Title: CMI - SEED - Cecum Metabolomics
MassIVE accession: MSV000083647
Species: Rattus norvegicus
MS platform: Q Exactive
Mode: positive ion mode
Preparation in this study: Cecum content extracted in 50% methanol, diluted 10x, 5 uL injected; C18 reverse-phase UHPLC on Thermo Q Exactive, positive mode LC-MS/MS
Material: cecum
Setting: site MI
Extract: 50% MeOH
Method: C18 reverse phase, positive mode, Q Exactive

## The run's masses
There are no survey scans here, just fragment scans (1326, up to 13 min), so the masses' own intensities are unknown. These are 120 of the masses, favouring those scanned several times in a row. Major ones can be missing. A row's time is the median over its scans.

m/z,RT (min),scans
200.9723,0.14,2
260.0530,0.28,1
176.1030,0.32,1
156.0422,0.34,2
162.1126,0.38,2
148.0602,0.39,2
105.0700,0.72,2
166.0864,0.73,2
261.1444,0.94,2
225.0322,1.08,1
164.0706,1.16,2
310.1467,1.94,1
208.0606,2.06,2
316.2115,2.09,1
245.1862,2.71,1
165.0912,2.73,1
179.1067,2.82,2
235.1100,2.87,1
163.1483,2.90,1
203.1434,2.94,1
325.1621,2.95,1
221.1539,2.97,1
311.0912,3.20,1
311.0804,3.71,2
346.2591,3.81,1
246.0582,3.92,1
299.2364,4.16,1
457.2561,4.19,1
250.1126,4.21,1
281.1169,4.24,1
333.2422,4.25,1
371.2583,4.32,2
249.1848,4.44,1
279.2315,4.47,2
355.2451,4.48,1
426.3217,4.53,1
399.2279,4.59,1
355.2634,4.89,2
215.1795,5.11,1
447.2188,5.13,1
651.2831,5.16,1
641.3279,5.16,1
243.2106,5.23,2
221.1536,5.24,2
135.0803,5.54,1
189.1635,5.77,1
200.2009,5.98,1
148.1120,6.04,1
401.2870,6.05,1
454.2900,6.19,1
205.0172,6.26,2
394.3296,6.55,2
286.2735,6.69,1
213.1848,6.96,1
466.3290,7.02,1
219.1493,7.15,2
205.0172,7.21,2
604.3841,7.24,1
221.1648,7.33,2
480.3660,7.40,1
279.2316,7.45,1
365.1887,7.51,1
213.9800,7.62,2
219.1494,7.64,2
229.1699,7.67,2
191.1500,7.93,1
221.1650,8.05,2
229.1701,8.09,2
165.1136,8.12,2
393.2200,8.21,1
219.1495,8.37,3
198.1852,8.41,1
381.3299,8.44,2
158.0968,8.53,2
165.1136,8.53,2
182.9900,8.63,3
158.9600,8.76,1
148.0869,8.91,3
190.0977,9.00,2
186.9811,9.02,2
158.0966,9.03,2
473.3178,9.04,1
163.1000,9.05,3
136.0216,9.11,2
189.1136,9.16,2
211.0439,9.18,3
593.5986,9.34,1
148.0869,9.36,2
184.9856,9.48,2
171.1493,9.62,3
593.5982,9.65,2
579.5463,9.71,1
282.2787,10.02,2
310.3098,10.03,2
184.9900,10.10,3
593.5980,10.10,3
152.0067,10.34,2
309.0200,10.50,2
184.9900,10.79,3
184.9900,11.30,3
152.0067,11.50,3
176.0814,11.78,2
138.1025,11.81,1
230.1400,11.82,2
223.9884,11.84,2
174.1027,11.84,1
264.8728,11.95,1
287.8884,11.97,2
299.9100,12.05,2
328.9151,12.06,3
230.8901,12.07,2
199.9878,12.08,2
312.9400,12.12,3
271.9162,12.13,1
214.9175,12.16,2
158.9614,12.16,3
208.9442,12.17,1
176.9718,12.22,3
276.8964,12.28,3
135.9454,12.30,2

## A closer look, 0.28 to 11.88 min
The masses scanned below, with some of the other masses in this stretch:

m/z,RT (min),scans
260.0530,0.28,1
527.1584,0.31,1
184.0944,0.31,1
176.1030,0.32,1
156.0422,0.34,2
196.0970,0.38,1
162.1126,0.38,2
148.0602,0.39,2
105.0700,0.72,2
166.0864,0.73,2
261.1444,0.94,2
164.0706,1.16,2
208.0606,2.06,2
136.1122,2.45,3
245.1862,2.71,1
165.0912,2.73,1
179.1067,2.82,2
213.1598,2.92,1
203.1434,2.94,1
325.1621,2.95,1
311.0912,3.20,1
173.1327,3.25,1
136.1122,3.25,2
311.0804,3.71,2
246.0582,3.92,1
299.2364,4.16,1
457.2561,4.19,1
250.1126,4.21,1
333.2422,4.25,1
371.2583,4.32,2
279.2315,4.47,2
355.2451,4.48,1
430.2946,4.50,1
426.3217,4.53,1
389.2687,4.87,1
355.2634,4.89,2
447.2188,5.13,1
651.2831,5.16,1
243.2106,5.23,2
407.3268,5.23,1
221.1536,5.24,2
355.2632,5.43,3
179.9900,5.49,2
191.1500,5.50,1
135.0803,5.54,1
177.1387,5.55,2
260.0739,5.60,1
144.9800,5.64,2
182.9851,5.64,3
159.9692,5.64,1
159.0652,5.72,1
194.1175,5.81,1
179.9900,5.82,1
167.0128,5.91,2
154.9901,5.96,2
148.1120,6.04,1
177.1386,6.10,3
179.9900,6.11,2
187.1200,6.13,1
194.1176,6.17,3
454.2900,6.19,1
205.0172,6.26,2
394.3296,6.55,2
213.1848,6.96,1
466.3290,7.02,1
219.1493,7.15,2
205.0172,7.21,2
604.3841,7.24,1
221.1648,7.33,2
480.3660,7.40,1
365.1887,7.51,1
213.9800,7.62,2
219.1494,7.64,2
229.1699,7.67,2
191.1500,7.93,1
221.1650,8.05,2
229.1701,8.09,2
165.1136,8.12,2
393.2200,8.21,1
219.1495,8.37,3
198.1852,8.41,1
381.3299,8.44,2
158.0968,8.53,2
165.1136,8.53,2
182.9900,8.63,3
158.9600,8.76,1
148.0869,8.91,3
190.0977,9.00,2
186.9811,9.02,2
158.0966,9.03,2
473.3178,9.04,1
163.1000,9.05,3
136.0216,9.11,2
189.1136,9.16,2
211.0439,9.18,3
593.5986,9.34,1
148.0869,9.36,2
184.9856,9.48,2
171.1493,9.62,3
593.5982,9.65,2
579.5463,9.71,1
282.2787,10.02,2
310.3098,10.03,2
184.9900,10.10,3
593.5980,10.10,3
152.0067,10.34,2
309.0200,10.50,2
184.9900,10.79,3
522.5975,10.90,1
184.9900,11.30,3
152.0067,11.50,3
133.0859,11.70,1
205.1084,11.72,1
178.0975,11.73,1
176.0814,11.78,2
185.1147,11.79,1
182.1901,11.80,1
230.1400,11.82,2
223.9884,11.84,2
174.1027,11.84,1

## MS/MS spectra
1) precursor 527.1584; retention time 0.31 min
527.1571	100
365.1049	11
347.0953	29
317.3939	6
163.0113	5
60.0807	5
The ion is C18H32NaO16+. (p = 0.96).
Peaks: 527.1571 precursor; 365.1049 C12H22NaO11+ loss of C6H10O5; 347.0953 C12H20NaO10+ loss of C6H12O6
Ranked candidates for C18H32O16 [M+Na]+: OCC1OC(OCC2OC(O)C(O)C(OC3OC(CO)C(O)C(O)C3O)C2O)C(O)C(O)C1O (0.23); Fagopyritol B2, OCC1OC(OCC2OC(OC3C(O)C(O)C(O)C(O)C3O)C(O)C(O)C2O)C(O)C(O)C1O (0.08); OCC1OC(OC2(C3(CO)OC(CO)C(O)C3O)OC(CO)C(O)C(O)C2O)C(O)C(O)C1O (0.04); not listed (0.65)

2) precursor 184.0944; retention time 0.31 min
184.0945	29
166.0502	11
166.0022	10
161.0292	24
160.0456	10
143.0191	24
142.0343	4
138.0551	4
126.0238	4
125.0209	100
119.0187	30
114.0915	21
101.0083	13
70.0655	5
Tentatively Carnitine, C[N+](C)(C)CC(O)CC(=O)O (C7H15NO3, [M+Na]+). (p = 0.67).
Peaks: 184.0945 precursor; 125.0209 C4H6NaO3+ loss of C3H9N; 114.0915 C6H12NO+ loss of CH3NaO2; 70.0655 C4H8N+ loss of C3H7NaO3
Ranked candidates for C7H16NO3 [M+Na]+: Carnitine, C[N+](C)(C)CC(O)CC(=O)O (0.67); not listed (0.33)

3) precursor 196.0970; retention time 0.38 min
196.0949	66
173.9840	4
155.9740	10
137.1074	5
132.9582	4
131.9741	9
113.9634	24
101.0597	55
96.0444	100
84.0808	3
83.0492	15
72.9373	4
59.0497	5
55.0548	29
Tentative formulas, best first: C10H14NO3+, score 0.76. The first would be C10H13NO3 as [M+H]+. Assuming C10H14NO3+: assigned ions: 101.0597 C5H9O2+, 96.0444 C5H6NO+, 83.0492 C5H7O+, 59.0497 C3H7O+, 55.0548 C4H7+. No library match.

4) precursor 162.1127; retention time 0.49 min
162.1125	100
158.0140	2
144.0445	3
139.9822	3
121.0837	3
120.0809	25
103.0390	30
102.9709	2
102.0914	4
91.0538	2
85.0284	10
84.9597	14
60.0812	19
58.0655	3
Elutes with scan 2, and together they fit one molecule, C7H15NO3, as [M+Na]+ there and [M+H]+ here. The ion is then C7H16NO3+.
Peaks: 162.1125 precursor; 103.0390 C4H7O3+ loss of C3H9N; 102.0914 C5H12NO+ loss of C2H4O2; 91.0538 C7H7+; 85.0284 C4H5O2+; 60.0812 C3H10N+ loss of C4H6O3; 58.0655 C3H8N+ loss of C4H8O3

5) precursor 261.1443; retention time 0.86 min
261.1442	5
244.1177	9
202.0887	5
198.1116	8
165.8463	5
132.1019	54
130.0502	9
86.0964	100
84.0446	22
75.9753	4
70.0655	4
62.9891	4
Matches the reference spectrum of gamma-Glutamylleucine. Formula C11H20N2O5, ion [M+H]+, structure CC(C)CC(NC(=O)CCC(N)C(=O)O)C(=O)O. Regioisomers cannot be ruled out by MS2.
Peaks: 261.1442 precursor; 244.1177 C11H18NO5+ loss of NH3; 198.1116 C10H16NO3+ loss of CH5NO2; 132.1019 C6H14NO2+ loss of C5H7NO3; 130.0502 C5H8NO3+ loss of C6H13NO2; 86.0964 C5H12N+ loss of C6H9NO5; 84.0446 C4H6NO+ loss of C7H15NO4

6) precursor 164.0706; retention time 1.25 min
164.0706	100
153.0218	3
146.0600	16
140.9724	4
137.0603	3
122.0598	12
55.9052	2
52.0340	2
The ion is C9H10NO2+. (p = 0.99).
Peaks: 164.0706 precursor; 146.0600 C9H8NO+ loss of H2O; 137.0603 C8H9O2+ loss of HCN; 122.0598 C7H8NO+ loss of C2H2O
Ranked candidates for C9H9NO2 [M+H]+: 7-Hydroxy-3,4-dihydrocarbostyril, O=C1CCc2ccc(O)cc2N1 (0.06); O=C1CCc2cccc(O)c2N1 (0.03); 5-hydroxy-3,4-dihydro-2(1h)-quinolinone, O=C1CCc2c(O)cccc2N1 (0.03); not listed (0.88)

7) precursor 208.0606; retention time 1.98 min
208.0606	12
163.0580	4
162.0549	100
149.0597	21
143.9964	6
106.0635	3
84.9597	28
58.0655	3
Likely formula C10H9NO4 ([M+H]+, ion C10H10NO4+). (p = 0.91).
Peaks: 208.0606 precursor; 162.0549 C9H8NO2+ loss of CH2O2; 149.0597 C9H9O2+ loss of CHNO2

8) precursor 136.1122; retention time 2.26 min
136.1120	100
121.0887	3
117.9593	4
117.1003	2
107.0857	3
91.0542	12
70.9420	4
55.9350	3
The ion is C9H14N+. (p = 0.99).
Peaks: 136.1120 precursor; 121.0887 C8H11N+•; 107.0857 C8H11+ loss of CH3N; 91.0542 C7H7+ loss of C2H7N

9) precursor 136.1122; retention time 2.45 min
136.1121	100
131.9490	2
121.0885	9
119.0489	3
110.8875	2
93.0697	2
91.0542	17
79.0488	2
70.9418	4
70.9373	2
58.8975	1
The ion is C9H14N+. (p = 1.00).
Peaks: 136.1121 precursor; 121.0885 C8H11N+•; 93.0697 C7H9+ loss of C2H5N; 91.0542 C7H7+ loss of C2H7N

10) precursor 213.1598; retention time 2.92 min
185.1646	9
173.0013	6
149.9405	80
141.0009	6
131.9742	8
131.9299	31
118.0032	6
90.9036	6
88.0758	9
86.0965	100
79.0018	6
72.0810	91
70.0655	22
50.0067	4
The ion is C11H21N2O2+. (p = 1.00).
Peaks: 185.1646 C10H21N2O+ loss of CO; 88.0758 C4H10NO+ loss of C7H11NO; 86.0965 C5H12N+ loss of C6H9NO2; 72.0810 C4H10N+ loss of C7H11NO2; 70.0655 C4H8N+ loss of C7H13NO2

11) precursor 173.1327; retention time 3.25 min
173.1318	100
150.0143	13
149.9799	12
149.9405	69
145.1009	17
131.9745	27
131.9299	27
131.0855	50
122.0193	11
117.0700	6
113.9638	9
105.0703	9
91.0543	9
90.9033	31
Tentative composition C13H17+. The call may need more than this one scan.

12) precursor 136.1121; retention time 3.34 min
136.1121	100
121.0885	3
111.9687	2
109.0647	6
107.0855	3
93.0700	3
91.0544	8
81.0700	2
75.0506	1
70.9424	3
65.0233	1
The ion is C9H14N+. (p = 0.99).
Peaks: 136.1121 precursor; 121.0885 C8H11N+•; 107.0855 C8H11+ loss of CH3N; 93.0700 C7H9+ loss of C2H5N; 91.0544 C7H7+ loss of C2H7N; 81.0700 C6H9+ loss of C3H5N

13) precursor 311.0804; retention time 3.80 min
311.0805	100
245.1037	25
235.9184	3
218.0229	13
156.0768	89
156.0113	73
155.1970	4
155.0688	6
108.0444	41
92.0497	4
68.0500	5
Level 2: Sulfadimethoxine | C12H14N4O4S | [M+H]+ | COc1cc(NS(=O)(=O)c2ccc(N)cc2)nc(OC)n1.
Peaks: 311.0805 precursor; 245.1037 C12H13N4O2+ loss of H2O2S; 218.0229 C6H8N3O4S+ loss of C6H7N; 156.0768 C6H10N3O2+ loss of C6H5NO2S; 156.0113 C6H6NO2S+ loss of C6H9N3O2; 108.0444 C6H6NO+

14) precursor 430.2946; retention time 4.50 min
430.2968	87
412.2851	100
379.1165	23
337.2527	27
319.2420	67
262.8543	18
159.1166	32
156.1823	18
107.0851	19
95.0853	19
[M+H-2H2O]+ of C26H43NO6, probably glycocholic acid, CC(CCC(=O)NCC(=O)O)C1CCC2C3C(O)CC4CC(O)CCC4(C)C3CC(O)C12C. (p = 0.80).
Peaks: 430.2968 precursor; 412.2851 C26H38NO3+ loss of H2O; 337.2527 C24H33O+ loss of C2H7NO3; 319.2420 C24H31+; 159.1166 C12H15+; 107.0851 C8H11+; 95.0853 C7H11+
Ranked candidates for C26H43NO6 [M+H-2H2O]+: glycocholic acid, CC(CCC(=O)NCC(=O)O)C1CCC2C3C(O)CC4CC(O)CCC4(C)C3CC(O)C12C (0.80); not listed (0.20)

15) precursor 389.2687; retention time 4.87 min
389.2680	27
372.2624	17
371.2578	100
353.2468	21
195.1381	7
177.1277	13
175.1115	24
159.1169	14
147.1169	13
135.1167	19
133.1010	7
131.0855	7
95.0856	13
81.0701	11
Level 3: related to the [M+H]+ ion of a known compound, COC(=O)CCC(C)C1CCC2C3CC(=O)C4CC(O)CCC4(C)C3CCC12C, with -CH4 (-16.0313 Da). Likely C24H36O4, observed as [M+H]+. The link is tentative.
Peaks: 389.2680 precursor; 371.2578 C24H35O3+ loss of H2O; 177.1277 C12H17O+; 175.1115 C12H15O+; 159.1169 C12H15+; 147.1169 C11H15+; 135.1167 C10H15+; 133.1010 C10H13+; 131.0855 C10H11+; 95.0856 C7H11+; 81.0701 C6H9+

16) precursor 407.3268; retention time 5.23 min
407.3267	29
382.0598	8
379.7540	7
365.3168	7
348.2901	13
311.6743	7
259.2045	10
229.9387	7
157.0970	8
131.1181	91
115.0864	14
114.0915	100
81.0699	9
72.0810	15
The ion is C24H43N2O3+. (p = 0.94).
Peaks: 407.3267 precursor; 365.3168 C22H41N2O2+ loss of C2H2O; 348.2901 C22H38NO2+ loss of C2H5NO; 259.2045 C18H27O+ loss of C6H16N2O2; 157.0970 C7H13N2O2+; 131.1181 C6H15N2O+; 115.0864 C5H11N2O+; 114.0915 C6H12NO+; 81.0699 C6H9+; 72.0810 C4H10N+

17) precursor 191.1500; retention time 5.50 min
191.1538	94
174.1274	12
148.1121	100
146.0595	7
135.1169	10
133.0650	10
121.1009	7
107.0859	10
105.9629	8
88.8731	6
Formula: undetermined. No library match.

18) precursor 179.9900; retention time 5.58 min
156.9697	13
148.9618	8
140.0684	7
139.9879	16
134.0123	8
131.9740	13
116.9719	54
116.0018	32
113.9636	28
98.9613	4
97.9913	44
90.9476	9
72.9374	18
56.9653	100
Likely inorganic or metal-containing ion. (p = 0.80)

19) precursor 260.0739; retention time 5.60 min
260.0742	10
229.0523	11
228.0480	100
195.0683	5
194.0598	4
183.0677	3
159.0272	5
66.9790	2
Likely formula C14H13NO2S ([M+H]+, ion C14H14NO2S+). (p = 0.94).
Peaks: 260.0742 precursor; 228.0480 C13H10NOS+ loss of CH4O; 159.0272 C10H7S+ loss of C4H7NO2

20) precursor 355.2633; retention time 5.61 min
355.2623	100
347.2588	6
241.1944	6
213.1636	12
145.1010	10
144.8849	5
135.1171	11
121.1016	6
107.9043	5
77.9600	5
Tentative composition C24H35O2+. (p = 0.82).
Peaks: 355.2623 precursor; 241.1944 C18H25+ loss of C6H10O2; 213.1636 C16H21+ loss of C8H14O2; 145.1010 C11H13+; 135.1171 C10H15+; 121.1016 C9H13+
Ranked candidates for C24H34O2 [M+H]+: CCCC=CCCCc1cc(O)c2c(c1)OC(C)(C)C1CC=C(C)CC21 (0.11); CCCCC=CCCc1cc(O)c2c(c1)OC(C)(C)C1CC=C(C)CC21 (0.06); not listed (0.83)

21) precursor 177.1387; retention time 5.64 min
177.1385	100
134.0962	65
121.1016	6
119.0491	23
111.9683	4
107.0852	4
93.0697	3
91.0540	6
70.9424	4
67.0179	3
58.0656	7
Likely formula C11H16N2 ([M+H]+, ion C11H17N2+). (p = 0.86).
Peaks: 177.1385 precursor; 134.0962 C9H12N+ loss of C2H5N; 121.1016 C9H13+ loss of C2H4N2; 107.0852 C8H11+ loss of C3H6N2; 93.0697 C7H9+ loss of C4H8N2; 91.0540 C7H7+ loss of C4H10N2; 58.0656 C3H8N+ loss of C8H9N
Ranked candidates for C11H16N2 [M+H]+: 1-(3-Methylphenyl)piperazine, Cc1cccc(N2CCNCC2)c1 (0.20); 1-(4-methylphenyl)piperazine, Cc1ccc(N2CCNCC2)cc1 (0.05); Ortho-Methylphenylpiperazine, Cc1ccccc1N1CCNCC1 (0.03); 1-methyl-3-phenylpiperazine, CN1CCNC(c2ccccc2)C1 (0.03); not listed (0.69)

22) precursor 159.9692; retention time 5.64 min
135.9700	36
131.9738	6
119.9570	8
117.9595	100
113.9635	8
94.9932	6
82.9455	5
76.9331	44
Likely inorganic or metal-containing ion. (p = 0.80)

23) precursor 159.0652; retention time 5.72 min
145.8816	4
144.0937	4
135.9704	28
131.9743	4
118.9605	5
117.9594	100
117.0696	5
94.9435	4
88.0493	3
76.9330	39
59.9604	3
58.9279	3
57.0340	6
Likely inorganic or metal-containing ion. (p = 0.80)

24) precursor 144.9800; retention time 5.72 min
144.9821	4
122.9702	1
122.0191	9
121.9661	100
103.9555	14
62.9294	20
Likely inorganic or metal-containing ion. A better scan would help confirm this. (p = 0.78)

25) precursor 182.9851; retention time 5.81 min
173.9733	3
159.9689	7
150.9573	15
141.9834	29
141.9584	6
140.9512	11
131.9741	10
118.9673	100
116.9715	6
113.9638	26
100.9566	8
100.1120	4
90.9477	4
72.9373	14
Likely inorganic or metal-containing ion. (p = 0.80)

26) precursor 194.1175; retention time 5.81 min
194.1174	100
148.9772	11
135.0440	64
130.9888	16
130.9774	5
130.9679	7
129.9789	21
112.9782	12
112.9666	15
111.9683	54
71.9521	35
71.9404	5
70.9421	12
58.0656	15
Likely formula C11H16NO2 ([M]+, ion C11H16NO2+).

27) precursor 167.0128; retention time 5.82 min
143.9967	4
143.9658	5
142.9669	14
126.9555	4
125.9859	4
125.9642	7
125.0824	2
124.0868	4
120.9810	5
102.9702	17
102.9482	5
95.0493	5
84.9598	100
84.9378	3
Likely inorganic or metal-containing ion. (p = 0.80)

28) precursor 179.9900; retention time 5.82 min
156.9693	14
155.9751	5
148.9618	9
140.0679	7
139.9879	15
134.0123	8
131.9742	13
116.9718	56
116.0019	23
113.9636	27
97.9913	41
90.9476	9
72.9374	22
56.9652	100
Likely inorganic or metal-containing ion. (p = 0.80)

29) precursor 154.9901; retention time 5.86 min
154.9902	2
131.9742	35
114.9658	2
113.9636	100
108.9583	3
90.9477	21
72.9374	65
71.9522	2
Likely inorganic or metal-containing ion. (p = 0.80)

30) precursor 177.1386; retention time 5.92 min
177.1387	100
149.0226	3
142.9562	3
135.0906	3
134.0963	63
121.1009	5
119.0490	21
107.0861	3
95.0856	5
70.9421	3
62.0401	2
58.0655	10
Likely formula C11H16N2 ([M+H]+, ion C11H17N2+). (p = 0.86).
Peaks: 177.1387 precursor; 134.0963 C9H12N+ loss of C2H5N; 121.1009 C9H13+ loss of C2H4N2; 107.0861 C8H11+ loss of C3H6N2; 95.0856 C7H11+ loss of C4H6N2; 58.0655 C3H8N+ loss of C8H9N
Ranked candidates for C11H16N2 [M+H]+: 1-(3-Methylphenyl)piperazine, Cc1cccc(N2CCNCC2)c1 (0.20); 1-(4-methylphenyl)piperazine, Cc1ccc(N2CCNCC2)cc1 (0.05); Ortho-Methylphenylpiperazine, Cc1ccccc1N1CCNCC1 (0.03); 1-methyl-3-phenylpiperazine, CN1CCNC(c2ccccc2)C1 (0.03); not listed (0.69)

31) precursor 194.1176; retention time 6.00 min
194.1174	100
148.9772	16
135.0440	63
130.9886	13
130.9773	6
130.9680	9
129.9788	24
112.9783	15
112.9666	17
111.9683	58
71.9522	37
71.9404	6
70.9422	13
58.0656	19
Likely formula C11H16NO2 ([M]+, ion C11H16NO2+). Much of the strong signal is not assigned to this ion.

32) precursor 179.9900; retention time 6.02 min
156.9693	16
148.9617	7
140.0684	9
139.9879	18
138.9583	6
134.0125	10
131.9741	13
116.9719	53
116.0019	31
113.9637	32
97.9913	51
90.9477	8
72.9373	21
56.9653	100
Likely inorganic or metal-containing ion. (p = 0.80)

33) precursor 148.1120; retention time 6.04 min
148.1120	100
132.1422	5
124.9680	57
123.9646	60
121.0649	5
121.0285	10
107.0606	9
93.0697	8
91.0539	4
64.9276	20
The ion is C10H14N+. A better scan would help confirm this.

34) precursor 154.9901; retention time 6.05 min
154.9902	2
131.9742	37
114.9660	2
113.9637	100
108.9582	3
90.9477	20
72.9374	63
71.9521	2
Likely inorganic or metal-containing ion. (p = 0.80)

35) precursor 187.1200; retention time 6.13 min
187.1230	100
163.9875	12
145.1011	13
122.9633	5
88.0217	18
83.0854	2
Fragments with one fitting formula: 83.0854 C6H11+. Formula: undetermined. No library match.

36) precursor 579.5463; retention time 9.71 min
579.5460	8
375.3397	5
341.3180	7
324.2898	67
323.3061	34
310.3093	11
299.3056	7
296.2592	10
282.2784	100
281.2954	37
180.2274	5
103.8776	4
Likely formula C36H70N2O3 ([M+H]+, ion C36H71N2O3+). (p = 0.96).
Peaks: 579.5460 precursor; 341.3180 C20H41N2O2+; 324.2898 C20H38NO2+; 323.3061 C20H39N2O+; 310.3093 C20H40NO+; 299.3056 C18H39N2O+; 296.2592 C18H34NO2+; 282.2784 C18H36NO+; 281.2954 C18H37N2+
Ranked candidates for C36H70N2O3 [M+H]+: CCCCCCCCCCCCCCCC(=O)NCCN(C(C)=O)C(=O)CCCCCCCCCCCCCCC (in silico) (0.22); not listed (0.78)

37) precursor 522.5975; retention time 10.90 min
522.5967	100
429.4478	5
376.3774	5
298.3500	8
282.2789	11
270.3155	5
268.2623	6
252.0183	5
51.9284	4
Tentative composition C36H76N+.

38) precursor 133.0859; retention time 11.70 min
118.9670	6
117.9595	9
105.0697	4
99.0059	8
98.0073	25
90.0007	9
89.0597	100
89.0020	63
Likely formula C6H12O3 ([M+H]+, ion C6H13O3+). (p = 0.91).
Peaks: 89.0597 C4H9O2+ loss of C2H4O
Ranked candidates for C6H12O3 [M+H]+: Paraldehyde, CC1OC(C)OC(C)O1 (0.48); 9-Crown-3, C1COCCOCCO1 (0.13); 2-(2-ethenoxyethoxy)ethanol, C=COCCOCCO (0.08); not listed (0.31)

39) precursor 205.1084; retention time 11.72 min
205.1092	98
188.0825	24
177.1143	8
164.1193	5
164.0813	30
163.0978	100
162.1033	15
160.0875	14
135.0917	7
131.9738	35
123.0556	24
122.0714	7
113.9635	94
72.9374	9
The ion is C10H13N4O+. Another ion of the same compound would help confirm this. (p = 0.93).
Peaks: 205.1092 precursor; 188.0825 C10H10N3O+ loss of NH3; 164.0813 C8H10N3O+ loss of C2H3N; 163.0978 C8H11N4+ loss of C2H2O; 162.1033 C9H12N3+ loss of HNCO; 160.0875 C9H10N3+ loss of CH3NO; 135.0917 C8H11N2+ loss of C2H2N2O; 123.0556 C6H7N2O+ loss of C4H6N2; 122.0714 C6H8N3+ loss of C4H5NO

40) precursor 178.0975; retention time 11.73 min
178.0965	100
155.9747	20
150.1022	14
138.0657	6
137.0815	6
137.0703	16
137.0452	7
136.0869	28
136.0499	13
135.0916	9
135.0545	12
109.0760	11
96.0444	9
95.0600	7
The ion is C9H12N3O+. (p = 0.97).
Peaks: 178.0965 precursor; 150.1022 C8H12N3+ loss of CO; 138.0657 C6H8N3O+ loss of C3H4; 137.0703 C7H9N2O+ loss of C2H3N; 136.0869 C7H10N3+ loss of C2H2O; 136.0499 C6H6N3O+ loss of C3H6; 135.0916 C8H11N2+ loss of HNCO; 135.0545 C7H7N2O+ loss of C2H5N; 109.0760 C6H9N2+ loss of C3H3NO; 96.0444 C5H6NO+ loss of C4H6N2; 95.0600 C5H7N2+ loss of C4H5NO

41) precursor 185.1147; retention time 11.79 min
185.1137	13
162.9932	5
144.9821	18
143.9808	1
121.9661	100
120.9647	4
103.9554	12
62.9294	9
Likely inorganic or metal-containing ion. (p = 0.80)

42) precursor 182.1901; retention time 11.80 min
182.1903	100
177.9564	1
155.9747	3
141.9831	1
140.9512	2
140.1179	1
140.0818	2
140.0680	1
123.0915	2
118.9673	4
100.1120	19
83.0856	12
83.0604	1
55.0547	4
The ion is C12H24N+. (p = 1.00). Likely class: Organonitrogen compounds.
Peaks: 182.1903 precursor; 100.1120 C6H14N+ loss of C6H10; 83.0856 C6H11+ loss of C6H13N; 55.0547 C4H7+ loss of C8H17N

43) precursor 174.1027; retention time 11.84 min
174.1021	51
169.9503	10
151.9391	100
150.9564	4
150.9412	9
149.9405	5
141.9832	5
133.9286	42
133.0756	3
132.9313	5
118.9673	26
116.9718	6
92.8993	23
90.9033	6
Tentative composition C10H12N3+. Another ion of the same compound would help confirm this. Much of the strong signal is not assigned to this ion.

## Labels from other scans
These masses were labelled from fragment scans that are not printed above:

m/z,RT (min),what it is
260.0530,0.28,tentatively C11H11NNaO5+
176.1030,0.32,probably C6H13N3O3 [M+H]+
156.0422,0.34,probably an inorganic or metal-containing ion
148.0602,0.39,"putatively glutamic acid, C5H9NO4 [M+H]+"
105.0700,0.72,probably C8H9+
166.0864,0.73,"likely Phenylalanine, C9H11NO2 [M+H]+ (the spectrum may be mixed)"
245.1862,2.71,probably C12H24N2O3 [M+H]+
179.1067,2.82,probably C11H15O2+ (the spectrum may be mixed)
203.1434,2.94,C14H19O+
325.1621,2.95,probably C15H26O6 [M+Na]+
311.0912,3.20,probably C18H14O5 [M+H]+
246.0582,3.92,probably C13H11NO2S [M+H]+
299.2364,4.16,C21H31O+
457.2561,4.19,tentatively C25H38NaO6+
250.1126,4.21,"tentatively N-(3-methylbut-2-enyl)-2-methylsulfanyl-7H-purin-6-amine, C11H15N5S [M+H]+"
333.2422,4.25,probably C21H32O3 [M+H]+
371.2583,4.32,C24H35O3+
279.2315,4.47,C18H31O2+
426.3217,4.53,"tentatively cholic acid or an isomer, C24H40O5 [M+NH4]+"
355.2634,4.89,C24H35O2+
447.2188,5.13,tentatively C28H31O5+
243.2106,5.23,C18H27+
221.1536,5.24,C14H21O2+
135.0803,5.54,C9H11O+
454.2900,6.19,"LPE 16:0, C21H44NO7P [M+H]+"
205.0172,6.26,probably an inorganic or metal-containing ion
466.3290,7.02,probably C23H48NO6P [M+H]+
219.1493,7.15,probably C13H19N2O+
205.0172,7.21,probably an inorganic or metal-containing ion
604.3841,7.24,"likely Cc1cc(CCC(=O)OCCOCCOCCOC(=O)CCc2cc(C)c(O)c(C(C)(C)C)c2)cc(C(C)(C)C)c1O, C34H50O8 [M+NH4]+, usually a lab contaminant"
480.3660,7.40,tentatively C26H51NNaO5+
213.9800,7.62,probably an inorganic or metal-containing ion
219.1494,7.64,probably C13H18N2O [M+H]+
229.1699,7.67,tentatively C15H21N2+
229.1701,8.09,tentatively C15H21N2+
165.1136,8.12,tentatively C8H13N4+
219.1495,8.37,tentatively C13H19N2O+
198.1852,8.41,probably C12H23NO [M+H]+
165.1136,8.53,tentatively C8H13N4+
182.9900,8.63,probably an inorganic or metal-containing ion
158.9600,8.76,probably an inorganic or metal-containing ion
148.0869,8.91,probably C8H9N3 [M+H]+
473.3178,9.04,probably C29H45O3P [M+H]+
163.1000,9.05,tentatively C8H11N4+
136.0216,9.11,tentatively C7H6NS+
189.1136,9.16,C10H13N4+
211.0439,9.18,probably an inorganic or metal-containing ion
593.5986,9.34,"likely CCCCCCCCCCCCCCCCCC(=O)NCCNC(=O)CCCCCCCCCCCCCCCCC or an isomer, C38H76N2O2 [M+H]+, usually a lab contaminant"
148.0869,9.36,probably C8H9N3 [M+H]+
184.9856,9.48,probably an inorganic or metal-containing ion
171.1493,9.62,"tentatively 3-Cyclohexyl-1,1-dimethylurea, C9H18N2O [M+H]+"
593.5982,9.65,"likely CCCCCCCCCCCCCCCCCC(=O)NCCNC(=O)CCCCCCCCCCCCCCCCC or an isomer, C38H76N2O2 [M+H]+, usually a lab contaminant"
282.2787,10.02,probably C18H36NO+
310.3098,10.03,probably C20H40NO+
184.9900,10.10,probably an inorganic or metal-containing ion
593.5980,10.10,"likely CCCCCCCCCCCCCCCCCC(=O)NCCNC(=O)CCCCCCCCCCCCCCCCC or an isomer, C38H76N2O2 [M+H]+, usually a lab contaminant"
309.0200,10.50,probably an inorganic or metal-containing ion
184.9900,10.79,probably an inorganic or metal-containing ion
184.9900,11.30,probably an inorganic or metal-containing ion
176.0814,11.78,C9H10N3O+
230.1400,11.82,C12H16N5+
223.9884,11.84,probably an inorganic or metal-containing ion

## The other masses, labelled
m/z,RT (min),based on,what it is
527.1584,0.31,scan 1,C18H32NaO16+
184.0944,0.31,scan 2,"tentatively Carnitine, C7H15NO3 [M+Na]+"
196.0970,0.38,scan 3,unassigned
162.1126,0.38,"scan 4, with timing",probably [M+H]+ of the molecule that gives 184.0944 (tentatively Carnitine)
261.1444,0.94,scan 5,"putatively gamma-Glutamylleucine or an isomer, C11H20N2O5 [M+H]+"
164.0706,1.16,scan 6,C9H10NO2+
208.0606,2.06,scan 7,probably C10H9NO4 [M+H]+
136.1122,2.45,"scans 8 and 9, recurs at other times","C9H14N+ (perhaps background, or a peak's tail)"
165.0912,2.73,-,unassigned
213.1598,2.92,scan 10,C11H21N2O2+
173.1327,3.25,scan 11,tentatively C13H17+
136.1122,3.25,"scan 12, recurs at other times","C9H14N+ (perhaps background, or a peak's tail)"
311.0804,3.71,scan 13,"putatively Sulfadimethoxine, C12H14N4O4S [M+H]+, often an added standard"
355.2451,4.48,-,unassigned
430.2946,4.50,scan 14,"likely glycocholic acid, C26H43NO6 [M+H-2H2O]+"
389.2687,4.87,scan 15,probably C24H36O4 [M+H]+
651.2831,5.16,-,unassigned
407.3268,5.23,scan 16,C24H43N2O3+
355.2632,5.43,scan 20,tentatively C24H35O2+
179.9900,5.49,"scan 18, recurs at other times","probably an inorganic or metal-containing ion (perhaps background, or a peak's tail)"
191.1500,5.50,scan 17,unassigned
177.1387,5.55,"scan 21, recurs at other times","probably C11H16N2 [M+H]+ (perhaps background, or a peak's tail)"
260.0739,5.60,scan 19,probably C14H13NO2S [M+H]+
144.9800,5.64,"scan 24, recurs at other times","probably an inorganic or metal-containing ion (perhaps background, or a peak's tail)"
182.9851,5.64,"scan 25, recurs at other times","probably an inorganic or metal-containing ion (perhaps background, or a peak's tail)"
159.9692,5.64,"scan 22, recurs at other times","probably an inorganic or metal-containing ion (perhaps background, or a peak's tail)"
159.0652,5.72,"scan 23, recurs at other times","probably an inorganic or metal-containing ion (perhaps background, or a peak's tail)"
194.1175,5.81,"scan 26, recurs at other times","probably C11H16NO2 [M]+ (perhaps background, or a peak's tail)"
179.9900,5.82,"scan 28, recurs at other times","probably an inorganic or metal-containing ion (perhaps background, or a peak's tail)"
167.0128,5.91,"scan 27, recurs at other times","probably an inorganic or metal-containing ion (perhaps background, or a peak's tail)"
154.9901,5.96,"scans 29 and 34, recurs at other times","probably an inorganic or metal-containing ion (perhaps background, or a peak's tail)"
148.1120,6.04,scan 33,probably C10H14N+
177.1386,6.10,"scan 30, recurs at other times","probably C11H16N2 [M+H]+ (perhaps background, or a peak's tail)"
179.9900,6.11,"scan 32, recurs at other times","probably an inorganic or metal-containing ion (perhaps background, or a peak's tail)"
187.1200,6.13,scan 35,unassigned
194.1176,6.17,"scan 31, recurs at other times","probably C11H16NO2 [M]+ (the spectrum may be mixed) (perhaps background, or a peak's tail)"
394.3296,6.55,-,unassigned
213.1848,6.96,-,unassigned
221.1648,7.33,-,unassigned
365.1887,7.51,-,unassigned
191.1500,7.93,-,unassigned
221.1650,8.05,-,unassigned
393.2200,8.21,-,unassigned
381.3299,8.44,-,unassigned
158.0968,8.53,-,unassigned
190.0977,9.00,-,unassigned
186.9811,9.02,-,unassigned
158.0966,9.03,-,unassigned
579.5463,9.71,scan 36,probably C36H70N2O3 [M+H]+
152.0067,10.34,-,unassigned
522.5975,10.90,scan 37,tentatively C36H76N+
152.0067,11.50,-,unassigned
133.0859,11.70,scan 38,probably C6H12O3 [M+H]+
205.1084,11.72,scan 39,probably C10H13N4O+
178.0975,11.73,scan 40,C9H12N3O+
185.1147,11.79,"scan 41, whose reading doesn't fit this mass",unassigned
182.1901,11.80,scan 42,C12H24N+
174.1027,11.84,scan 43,tentatively C10H12N3+ (the spectrum may be mixed)

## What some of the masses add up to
- At 0.31 min, 2 masses probably come from one molecule, tentatively Carnitine (C7H15NO3): 184.0944 [M+Na]+ and 162.1126 [M+H]+.